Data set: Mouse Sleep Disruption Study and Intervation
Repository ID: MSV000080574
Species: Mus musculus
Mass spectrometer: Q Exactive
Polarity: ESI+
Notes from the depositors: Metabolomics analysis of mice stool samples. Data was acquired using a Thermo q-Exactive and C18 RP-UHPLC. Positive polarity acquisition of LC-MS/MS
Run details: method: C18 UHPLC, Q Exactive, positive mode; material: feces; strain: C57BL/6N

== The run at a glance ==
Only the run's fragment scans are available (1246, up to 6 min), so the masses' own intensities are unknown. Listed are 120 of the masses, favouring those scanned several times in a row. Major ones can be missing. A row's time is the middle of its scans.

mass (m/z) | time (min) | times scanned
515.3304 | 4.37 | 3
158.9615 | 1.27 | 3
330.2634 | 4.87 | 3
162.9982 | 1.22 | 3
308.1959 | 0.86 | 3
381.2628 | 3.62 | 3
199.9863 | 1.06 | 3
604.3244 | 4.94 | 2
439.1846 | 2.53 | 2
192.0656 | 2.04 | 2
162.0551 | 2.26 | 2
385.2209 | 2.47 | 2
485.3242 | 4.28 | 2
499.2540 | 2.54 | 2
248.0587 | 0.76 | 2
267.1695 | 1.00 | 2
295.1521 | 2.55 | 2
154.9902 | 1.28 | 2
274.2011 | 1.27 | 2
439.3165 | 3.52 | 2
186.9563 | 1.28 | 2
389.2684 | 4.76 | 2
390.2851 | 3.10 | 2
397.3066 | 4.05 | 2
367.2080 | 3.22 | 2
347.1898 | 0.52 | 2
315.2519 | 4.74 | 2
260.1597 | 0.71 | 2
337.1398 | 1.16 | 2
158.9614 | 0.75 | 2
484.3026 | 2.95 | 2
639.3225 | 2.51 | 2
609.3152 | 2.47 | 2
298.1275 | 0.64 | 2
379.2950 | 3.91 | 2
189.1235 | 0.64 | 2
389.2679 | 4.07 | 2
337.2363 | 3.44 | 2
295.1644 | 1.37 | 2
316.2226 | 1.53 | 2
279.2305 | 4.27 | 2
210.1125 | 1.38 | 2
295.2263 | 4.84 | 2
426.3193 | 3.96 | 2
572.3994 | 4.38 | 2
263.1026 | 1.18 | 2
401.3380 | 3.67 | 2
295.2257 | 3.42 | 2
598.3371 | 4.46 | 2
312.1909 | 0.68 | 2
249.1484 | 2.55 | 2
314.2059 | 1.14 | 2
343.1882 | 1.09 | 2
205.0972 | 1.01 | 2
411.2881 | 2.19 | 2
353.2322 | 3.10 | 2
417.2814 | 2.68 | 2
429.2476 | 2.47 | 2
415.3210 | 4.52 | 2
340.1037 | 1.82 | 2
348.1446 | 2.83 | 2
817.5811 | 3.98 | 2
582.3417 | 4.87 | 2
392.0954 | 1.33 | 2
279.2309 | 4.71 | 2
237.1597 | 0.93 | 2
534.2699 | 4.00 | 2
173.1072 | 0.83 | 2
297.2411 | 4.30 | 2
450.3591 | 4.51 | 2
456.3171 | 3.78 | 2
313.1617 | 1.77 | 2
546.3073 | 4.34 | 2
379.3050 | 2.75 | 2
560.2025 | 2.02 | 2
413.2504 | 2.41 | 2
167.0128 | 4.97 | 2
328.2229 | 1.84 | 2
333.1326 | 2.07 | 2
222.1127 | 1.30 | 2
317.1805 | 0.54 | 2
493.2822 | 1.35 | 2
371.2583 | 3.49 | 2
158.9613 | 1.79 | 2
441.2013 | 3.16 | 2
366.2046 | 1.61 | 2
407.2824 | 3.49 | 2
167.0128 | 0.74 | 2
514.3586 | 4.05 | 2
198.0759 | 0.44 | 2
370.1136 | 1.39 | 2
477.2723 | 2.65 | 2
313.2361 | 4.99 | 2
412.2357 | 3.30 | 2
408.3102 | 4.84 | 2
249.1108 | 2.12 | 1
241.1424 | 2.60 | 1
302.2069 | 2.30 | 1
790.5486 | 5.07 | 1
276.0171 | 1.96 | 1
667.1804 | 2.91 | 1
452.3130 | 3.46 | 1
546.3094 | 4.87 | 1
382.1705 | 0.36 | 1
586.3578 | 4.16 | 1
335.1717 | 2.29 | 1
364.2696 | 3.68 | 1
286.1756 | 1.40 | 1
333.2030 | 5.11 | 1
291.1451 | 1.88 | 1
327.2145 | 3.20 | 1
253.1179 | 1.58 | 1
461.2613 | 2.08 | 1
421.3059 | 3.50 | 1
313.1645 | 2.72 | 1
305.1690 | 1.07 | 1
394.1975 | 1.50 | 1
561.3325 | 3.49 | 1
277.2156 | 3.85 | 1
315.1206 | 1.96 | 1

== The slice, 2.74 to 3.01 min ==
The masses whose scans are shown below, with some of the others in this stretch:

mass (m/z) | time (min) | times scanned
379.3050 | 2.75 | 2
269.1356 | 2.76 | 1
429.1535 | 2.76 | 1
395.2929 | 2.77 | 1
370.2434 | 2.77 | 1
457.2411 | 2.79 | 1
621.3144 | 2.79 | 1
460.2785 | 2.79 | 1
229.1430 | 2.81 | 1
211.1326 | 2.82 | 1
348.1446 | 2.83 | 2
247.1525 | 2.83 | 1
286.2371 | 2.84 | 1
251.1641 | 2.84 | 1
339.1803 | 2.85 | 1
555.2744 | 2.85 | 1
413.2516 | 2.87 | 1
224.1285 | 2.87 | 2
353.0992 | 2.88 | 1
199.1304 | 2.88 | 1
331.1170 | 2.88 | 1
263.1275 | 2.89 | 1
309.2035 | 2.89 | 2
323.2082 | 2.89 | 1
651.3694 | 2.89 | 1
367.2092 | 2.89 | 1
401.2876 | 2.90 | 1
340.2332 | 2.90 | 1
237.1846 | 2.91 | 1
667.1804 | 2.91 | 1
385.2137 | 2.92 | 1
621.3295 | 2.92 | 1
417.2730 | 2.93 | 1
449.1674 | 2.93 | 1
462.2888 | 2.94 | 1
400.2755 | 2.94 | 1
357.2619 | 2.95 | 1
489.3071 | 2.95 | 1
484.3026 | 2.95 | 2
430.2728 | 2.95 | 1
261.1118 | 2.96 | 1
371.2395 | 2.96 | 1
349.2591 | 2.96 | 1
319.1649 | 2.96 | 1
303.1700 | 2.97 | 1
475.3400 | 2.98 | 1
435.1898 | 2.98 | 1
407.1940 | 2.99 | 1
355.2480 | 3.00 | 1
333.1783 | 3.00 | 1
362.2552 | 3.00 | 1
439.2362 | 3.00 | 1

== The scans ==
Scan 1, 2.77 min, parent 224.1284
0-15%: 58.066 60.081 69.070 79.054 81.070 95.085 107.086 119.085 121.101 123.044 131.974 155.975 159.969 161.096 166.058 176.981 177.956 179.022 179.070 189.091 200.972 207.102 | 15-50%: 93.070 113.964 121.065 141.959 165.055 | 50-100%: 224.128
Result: The ion is C12H18NO3+. Confidence 1.00.
Peak assignments: 58.066: C3H8N+ loss of C9H10O3; 60.081: C3H10N+ loss of C9H8O3; 69.070: C5H9+ loss of C7H9NO3; 79.054: C6H7+ loss of C6H11NO3; 81.070: C6H9+ loss of C6H9NO3; 93.070: C7H9+ loss of C5H9NO3; 95.085: C7H11+ loss of C5H7NO3; 107.086: C8H11+ loss of C4H7NO3; 119.085: C9H11+ loss of C3H7NO3; 121.065: C8H9O+ loss of C4H9NO2; 121.101: C9H13+ loss of C3H5NO3; 123.044: C7H7O2+ loss of C5H11NO; 161.096: C11H13O+ loss of CH5NO2; 165.055: C9H9O3+ loss of C3H9N; 179.070: C10H11O3+ loss of C2H7N; 189.091: C12H13O2+ loss of H2O + NH3; 207.102: C12H15O3+ loss of NH3; 224.128: C12H18NO3+ (precursor)

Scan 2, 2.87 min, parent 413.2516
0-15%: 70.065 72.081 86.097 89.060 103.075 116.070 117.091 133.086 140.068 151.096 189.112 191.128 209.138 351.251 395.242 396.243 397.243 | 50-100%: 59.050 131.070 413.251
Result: Low-mass fragments fit 89.060 C4H9O2+, 86.097 C5H12N+, 72.081 C4H10N+, 70.065 C4H8N+, 59.050 C3H7O+. No formula scored well. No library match.

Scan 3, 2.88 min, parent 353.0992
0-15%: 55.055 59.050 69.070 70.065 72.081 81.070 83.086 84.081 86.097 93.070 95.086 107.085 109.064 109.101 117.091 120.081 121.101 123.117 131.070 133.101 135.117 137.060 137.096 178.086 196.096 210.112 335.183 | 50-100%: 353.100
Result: Low-mass fragments fit 135.117 C10H15+, 133.101 C10H13+, 123.117 C9H15+, 121.101 C9H13+, 120.081 C8H10N+, 109.101 C8H13+, 107.085 C8H11+, 95.086 C7H11+, 93.070 C7H9+, 86.097 C5H12N+, 84.081 C5H10N+, 83.086 C6H11+, 81.070 C6H9+, 72.081 C4H10N+, 70.065 C4H8N+, 69.070 C5H9+, 59.050 C3H7O+, 55.055 C4H7+. Candidate ion formulas, none certain: C15H17N2O8+ 0.10. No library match.

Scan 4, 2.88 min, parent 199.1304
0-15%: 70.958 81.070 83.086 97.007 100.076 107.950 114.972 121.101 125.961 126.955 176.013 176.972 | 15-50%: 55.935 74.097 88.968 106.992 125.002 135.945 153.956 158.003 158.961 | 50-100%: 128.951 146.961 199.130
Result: Best ion formula, uncertain: C9H20NaO3+. This ion alone may not settle the call. Much of the strong signal is not assigned to this ion.

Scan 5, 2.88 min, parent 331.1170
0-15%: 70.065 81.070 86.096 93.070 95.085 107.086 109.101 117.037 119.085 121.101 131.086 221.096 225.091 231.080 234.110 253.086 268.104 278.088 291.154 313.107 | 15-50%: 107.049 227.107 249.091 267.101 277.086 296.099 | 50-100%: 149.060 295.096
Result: Best ion formula, uncertain: C18H19O6+. This ion alone may not settle the call. Confidence 0.89.
Peak assignments: 81.070: C6H9+; 93.070: C7H9+; 95.085: C7H11+; 107.049: C7H7O+; 121.101: C9H13+; 149.060: C9H9O2+ loss of C9H10O4; 221.096: C16H13O+ loss of C2H6O5; 225.091: C15H13O2+ loss of C3H6O4; 227.107: C15H15O2+ loss of C3H4O4; 249.091: C17H13O2+; 253.086: C16H13O3+ loss of C2H6O3; 267.101: C17H15O3+ loss of CH2O2 + H2O; 277.086: C18H13O3+ loss of 3 H2O; 295.096: C18H15O4+ loss of 2 H2O

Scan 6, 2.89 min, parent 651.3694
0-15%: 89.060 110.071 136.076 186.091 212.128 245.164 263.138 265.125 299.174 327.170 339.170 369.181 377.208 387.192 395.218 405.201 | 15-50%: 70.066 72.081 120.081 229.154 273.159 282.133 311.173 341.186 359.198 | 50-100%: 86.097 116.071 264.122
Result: Low-mass fragments fit 120.081 C8H10N+, 116.071 C5H10NO2+, 89.060 C4H9O2+, 86.097 C5H12N+, 72.081 C4H10N+, 70.066 C4H8N+. No formula scored well. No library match.

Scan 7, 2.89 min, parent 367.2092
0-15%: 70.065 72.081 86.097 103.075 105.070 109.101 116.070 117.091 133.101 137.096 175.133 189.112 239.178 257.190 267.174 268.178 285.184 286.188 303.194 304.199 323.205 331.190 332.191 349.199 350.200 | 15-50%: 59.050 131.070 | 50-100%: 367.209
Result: Neutral losses: H2O to 349.199, 2 H2O to 331.190, CH2O2 + H2O to 303.194. Low-mass fragments fit 116.070 C5H10NO2+, 86.097 C5H12N+, 70.065 C4H8N+, 59.050 C3H7O+. No formula scored well. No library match.

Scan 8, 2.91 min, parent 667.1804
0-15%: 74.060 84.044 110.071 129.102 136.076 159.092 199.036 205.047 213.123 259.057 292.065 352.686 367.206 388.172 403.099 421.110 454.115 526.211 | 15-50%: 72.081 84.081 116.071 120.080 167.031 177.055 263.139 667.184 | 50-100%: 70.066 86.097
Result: Low-mass fragments fit 159.092 C10H11N2+, 120.080 C8H10N+, 116.071 C5H10NO2+, 86.097 C5H12N+, 84.081 C5H10N+, 84.044 C4H6NO+, 74.060 C3H8NO+, 72.081 C4H10N+, 70.066 C4H8N+. No formula scored well. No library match.

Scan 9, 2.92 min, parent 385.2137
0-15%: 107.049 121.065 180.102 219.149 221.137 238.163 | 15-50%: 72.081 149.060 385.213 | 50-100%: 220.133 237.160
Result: Best ion formula, uncertain: C22H29N2O4+. A better scan would help confirm this. Confidence 0.69.
Peak assignments: 72.081: C4H10N+; 121.065: C8H9O+; 149.060: C9H9O2+; 219.149: C13H19N2O+ loss of C9H10O3; 220.133: C13H18NO2+ loss of C9H11NO2; 237.160: C13H21N2O2+ loss of C9H8O2; 385.213: C22H29N2O4+ (precursor)

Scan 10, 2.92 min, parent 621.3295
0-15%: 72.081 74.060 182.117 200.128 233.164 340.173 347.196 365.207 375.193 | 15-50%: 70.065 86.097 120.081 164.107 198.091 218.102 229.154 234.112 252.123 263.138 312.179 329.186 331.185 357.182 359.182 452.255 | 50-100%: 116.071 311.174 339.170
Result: Low-mass fragments fit 120.081 C8H10N+, 116.071 C5H10NO2+, 86.097 C5H12N+, 74.060 C3H8NO+, 72.081 C4H10N+, 70.065 C4H8N+. No formula scored well. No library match.

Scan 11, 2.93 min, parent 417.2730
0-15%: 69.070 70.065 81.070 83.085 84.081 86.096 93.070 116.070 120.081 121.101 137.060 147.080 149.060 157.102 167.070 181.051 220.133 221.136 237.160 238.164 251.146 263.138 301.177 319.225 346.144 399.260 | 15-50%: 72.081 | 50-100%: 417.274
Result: Candidate ion formulas, none certain: C24H37N2O4+ 0.71. If right, neutral C24H36N2O4, [M+H]+. If C24H37N2O4+: fragments: 319.225 C20H31O3+, 263.138 C14H19N2O3+, 237.160 C13H21N2O2+, 220.133 C13H18NO2+, 181.051 C9H9O4+, 167.070 C9H11O3+, 157.102 C12H13+, 149.060 C9H9O2+, 147.080 C10H11O+, 137.060 C8H9O2+, 121.101 C9H13+, 120.081 C8H10N+, 116.070 C5H10NO2+, 93.070 C7H9+, 86.096 C5H12N+, 84.081 C5H10N+, 83.085 C6H11+, 81.070 C6H9+, 72.081 C4H10N+, 70.065 C4H8N+, 69.070 C5H9+. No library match.

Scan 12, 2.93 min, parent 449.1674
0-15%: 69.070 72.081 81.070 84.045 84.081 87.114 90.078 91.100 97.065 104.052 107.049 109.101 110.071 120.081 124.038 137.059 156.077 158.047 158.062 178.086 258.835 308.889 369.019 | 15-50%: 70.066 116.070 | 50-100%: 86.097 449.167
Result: Low-mass fragments fit 120.081 C8H10N+, 116.070 C5H10NO2+, 109.101 C8H13+, 86.097 C5H12N+, 84.081 C5H10N+, 84.045 C4H6NO+, 81.070 C6H9+, 72.081 C4H10N+, 70.066 C4H8N+, 69.070 C5H9+. No formula scored well. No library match.

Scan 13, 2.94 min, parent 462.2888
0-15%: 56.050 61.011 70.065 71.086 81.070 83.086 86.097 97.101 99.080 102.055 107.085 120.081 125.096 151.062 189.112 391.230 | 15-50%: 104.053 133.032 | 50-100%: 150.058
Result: Best ion formula, uncertain: C23H44NO6S+. Confidence 0.72.
Peak assignments: 56.050: C3H6N+; 86.097: C5H12N+; 97.101: C7H13+; 102.055: C4H8NO2+; 104.053: C4H10NS+; 125.096: C8H13O+; 133.032: C5H9O2S+; 150.058: C5H12NO2S+

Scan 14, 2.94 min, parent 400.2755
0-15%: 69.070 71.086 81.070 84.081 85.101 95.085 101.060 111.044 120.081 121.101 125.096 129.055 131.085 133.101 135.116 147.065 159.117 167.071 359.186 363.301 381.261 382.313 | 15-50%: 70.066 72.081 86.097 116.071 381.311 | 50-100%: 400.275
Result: Low-mass fragments fit 159.117 C12H15+, 133.101 C10H13+, 131.085 C10H11+, 121.101 C9H13+, 120.081 C8H10N+, 116.071 C5H10NO2+, 95.085 C7H11+, 86.097 C5H12N+, 85.101 C6H13+, 84.081 C5H10N+, 81.070 C6H9+, 72.081 C4H10N+, 71.086 C5H11+, 70.066 C4H8N+, 69.070 C5H9+. No formula scored well. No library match.

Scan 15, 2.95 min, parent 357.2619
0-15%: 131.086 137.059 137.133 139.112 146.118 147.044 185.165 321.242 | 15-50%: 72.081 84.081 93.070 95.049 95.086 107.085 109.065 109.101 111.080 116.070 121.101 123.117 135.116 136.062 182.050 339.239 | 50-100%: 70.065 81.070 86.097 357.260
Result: Neutral losses: 2 H2O to 321.242. Low-mass fragments fit 137.133 C10H17+, 135.116 C10H15+, 131.086 C10H11+, 123.117 C9H15+, 121.101 C9H13+, 116.070 C5H10NO2+, 109.101 C8H13+, 107.085 C8H11+, 95.086 C7H11+, 93.070 C7H9+, 86.097 C5H12N+, 84.081 C5H10N+, 81.070 C6H9+, 72.081 C4H10N+, 70.065 C4H8N+. No formula scored well. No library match.

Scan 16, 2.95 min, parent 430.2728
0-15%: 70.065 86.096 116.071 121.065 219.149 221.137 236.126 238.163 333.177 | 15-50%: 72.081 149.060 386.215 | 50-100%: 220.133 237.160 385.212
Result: Low-mass fragments fit 86.096 C5H12N+, 72.081 C4H10N+. No formula scored well. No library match.

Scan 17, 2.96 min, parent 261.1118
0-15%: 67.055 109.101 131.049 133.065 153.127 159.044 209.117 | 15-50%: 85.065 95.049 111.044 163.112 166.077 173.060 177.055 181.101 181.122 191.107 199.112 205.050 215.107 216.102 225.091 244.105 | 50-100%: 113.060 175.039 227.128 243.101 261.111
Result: Ion C15H17O4+, likely [M+H]+ of C15H16O4; structure open. Confidence 0.87.
Peak assignments: 67.055: C5H7+ loss of C10H10O4; 85.065: C5H9O+ loss of C10H8O3; 95.049: C6H7O+ loss of C9H10O3; 109.101: C8H13+ loss of C7H4O4; 111.044: C6H7O2+ loss of C9H10O2; 113.060: C6H9O2+ loss of C9H8O2; 131.049: C9H7O+ loss of C6H10O3; 133.065: C9H9O+ loss of C6H8O3; 159.044: C10H7O2+ loss of C5H10O2; 163.112: C11H15O+ loss of C4H2O3; 166.077: C13H10+•; 173.060: C11H9O2+ loss of C4H8O2; 175.039: C10H7O3+ loss of C5H10O; 177.055: C10H9O3+ loss of C5H8O; 181.101: C14H13+ loss of CH4O4; 191.107: C12H15O2+ loss of C3H2O2; 199.112: C14H15O+ loss of CH2O3; 205.050: C11H9O4+ loss of C4H8; 215.107: C14H15O2+ loss of CH2O2; 225.091: C15H13O2+ loss of 2 H2O; 243.101: C15H15O3+ loss of H2O; 261.111: C15H17O4+ (precursor)

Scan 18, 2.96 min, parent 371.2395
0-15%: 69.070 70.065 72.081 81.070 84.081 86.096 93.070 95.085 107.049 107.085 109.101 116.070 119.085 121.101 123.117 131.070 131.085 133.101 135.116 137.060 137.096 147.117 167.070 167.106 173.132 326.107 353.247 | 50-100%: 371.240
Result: Low-mass fragments fit 147.117 C11H15+, 135.116 C10H15+, 133.101 C10H13+, 131.085 C10H11+, 123.117 C9H15+, 121.101 C9H13+, 119.085 C9H11+, 116.070 C5H10NO2+, 109.101 C8H13+, 107.085 C8H11+, 95.085 C7H11+, 93.070 C7H9+, 86.096 C5H12N+, 84.081 C5H10N+, 81.070 C6H9+, 72.081 C4H10N+, 70.065 C4H8N+, 69.070 C5H9+. No formula scored well. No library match.

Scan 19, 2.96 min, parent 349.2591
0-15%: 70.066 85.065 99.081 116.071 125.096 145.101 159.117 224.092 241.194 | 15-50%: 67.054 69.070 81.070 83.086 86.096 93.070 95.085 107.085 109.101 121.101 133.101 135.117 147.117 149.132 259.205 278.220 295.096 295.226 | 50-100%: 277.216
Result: Low-mass fragments fit 159.117 C12H15+, 149.132 C11H17+, 147.117 C11H15+, 145.101 C11H13+, 135.117 C10H15+, 133.101 C10H13+, 121.101 C9H13+, 116.071 C5H10NO2+, 109.101 C8H13+, 107.085 C8H11+, 95.085 C7H11+, 93.070 C7H9+, 86.096 C5H12N+, 83.086 C6H11+, 81.070 C6H9+, 70.066 C4H8N+, 69.070 C5H9+, 67.054 C5H7+. Candidate ion formulas, none certain: C19H33N4O2+ 0.08. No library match.

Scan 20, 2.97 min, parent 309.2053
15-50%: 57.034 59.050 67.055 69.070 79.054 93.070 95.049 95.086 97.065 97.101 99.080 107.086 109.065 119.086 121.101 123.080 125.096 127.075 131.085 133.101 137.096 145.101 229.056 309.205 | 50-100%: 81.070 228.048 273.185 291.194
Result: Neutral losses: H2O to 291.194, 2 H2O to 273.185. Low-mass fragments fit 145.101 C11H13+, 133.101 C10H13+, 131.085 C10H11+, 121.101 C9H13+, 119.086 C9H11+, 107.086 C8H11+, 97.101 C7H13+, 95.086 C7H11+, 93.070 C7H9+, 81.070 C6H9+, 79.054 C6H7+, 69.070 C5H9+, 67.055 C5H7+, 59.050 C3H7O+, 57.034 C3H5O+. No formula scored well. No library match.

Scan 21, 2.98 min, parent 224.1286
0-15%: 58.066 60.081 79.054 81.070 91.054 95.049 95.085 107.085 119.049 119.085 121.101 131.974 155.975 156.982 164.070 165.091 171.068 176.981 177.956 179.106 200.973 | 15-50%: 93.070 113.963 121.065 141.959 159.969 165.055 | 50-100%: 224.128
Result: The ion is C12H18NO3+. Confidence 1.00.
Peak assignments: 58.066: C3H8N+ loss of C9H10O3; 60.081: C3H10N+ loss of C9H8O3; 79.054: C6H7+ loss of C6H11NO3; 81.070: C6H9+ loss of C6H9NO3; 91.054: C7H7+ loss of C5H11NO3; 93.070: C7H9+ loss of C5H9NO3; 95.049: C6H7O+ loss of C6H11NO2; 95.085: C7H11+ loss of C5H7NO3; 107.085: C8H11+ loss of C4H7NO3; 119.049: C8H7O+ loss of C4H11NO2; 119.085: C9H11+ loss of C3H7NO3; 121.065: C8H9O+ loss of C4H9NO2; 121.101: C9H13+ loss of C3H5NO3; 164.070: C9H10NO2+ loss of C3H8O; 165.055: C9H9O3+ loss of C3H9N; 165.091: C10H13O2+ loss of C2H5NO; 179.106: C11H15O2+ loss of CH3NO; 224.128: C12H18NO3+ (precursor)

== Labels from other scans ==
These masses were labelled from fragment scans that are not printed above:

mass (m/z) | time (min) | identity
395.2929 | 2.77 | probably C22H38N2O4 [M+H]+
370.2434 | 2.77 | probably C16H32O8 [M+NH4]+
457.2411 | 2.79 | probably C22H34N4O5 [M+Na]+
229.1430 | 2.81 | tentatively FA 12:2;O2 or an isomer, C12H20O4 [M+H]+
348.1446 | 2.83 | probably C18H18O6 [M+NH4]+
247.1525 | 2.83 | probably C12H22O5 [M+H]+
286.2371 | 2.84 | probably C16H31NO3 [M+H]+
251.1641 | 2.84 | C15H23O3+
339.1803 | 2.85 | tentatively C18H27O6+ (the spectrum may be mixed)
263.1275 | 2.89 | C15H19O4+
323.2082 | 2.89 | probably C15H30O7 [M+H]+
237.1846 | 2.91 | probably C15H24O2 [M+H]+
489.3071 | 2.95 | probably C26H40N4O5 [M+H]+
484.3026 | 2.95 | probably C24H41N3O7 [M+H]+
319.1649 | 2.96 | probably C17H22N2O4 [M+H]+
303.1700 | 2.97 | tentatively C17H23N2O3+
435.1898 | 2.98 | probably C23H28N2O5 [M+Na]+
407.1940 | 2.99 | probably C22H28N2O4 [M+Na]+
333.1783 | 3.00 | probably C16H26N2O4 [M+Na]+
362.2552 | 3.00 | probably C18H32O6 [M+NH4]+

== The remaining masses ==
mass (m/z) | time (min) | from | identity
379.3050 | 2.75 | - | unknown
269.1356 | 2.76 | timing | probably [M+Na]+ of the molecule that gives 247.1525 (C12H22O5)
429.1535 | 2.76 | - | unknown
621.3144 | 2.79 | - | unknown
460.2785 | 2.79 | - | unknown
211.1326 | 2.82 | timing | probably [M+H-H2O]+ of the molecule that gives 229.1430 (tentatively FA 12:2;O2 or an isomer)
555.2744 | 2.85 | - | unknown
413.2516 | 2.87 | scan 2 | unknown
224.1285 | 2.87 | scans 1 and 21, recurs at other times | C12H18NO3+ (perhaps background, or a peak's tail)
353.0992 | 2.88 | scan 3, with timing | probably [M+Na]+ of the molecule that gives 348.1446 (C18H18O6)
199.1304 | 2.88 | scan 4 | tentatively C9H20NaO3+ (the spectrum may be mixed)
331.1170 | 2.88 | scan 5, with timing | probably [M+H]+ of the molecule that gives 348.1446 (C18H18O6)
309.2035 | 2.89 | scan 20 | unknown
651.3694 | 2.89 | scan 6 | unknown
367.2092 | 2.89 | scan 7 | unknown
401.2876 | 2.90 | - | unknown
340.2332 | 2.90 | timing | probably [M+NH4]+ of the molecule that gives 323.2082 (C15H30O7)
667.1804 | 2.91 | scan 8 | unknown
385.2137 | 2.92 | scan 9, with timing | probably [M+H]+ of the molecule that gives 407.1940 (C22H28N2O4)
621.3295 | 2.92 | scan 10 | unknown
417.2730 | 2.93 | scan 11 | unknown
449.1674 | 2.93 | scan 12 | unknown
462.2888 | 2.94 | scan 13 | tentatively C23H44NO6S+
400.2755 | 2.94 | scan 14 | unknown
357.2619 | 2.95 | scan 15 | unknown
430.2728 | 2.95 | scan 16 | unknown
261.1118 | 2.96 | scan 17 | probably C15H16O4 [M+H]+
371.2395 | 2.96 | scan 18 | unknown
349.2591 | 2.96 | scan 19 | unknown
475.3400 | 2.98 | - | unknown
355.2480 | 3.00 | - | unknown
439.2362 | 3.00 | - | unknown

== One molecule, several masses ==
- At 2.81 min, 2 masses probably come from one molecule, tentatively FA 12:2;O2 or an isomer (C12H20O4): 229.1430 [M+H]+ and 211.1326 [M+H-H2O]+.
- At 2.83 min, 3 masses probably come from one molecule, C18H18O6: 348.1446 [M+NH4]+, 331.1170 [M+H]+ and 353.0992 [M+Na]+.
- At 2.83 min, 2 masses probably come from one molecule, C12H22O5: 247.1525 [M+H]+ and 269.1356 [M+Na]+.
- At 2.89 min, 2 masses probably come from one molecule, C15H30O7: 323.2082 [M+H]+ and 340.2332 [M+NH4]+.
- At 2.99 min, 2 masses probably come from one molecule, C22H28N2O4: 407.1940 [M+Na]+ and 385.2137 [M+H]+.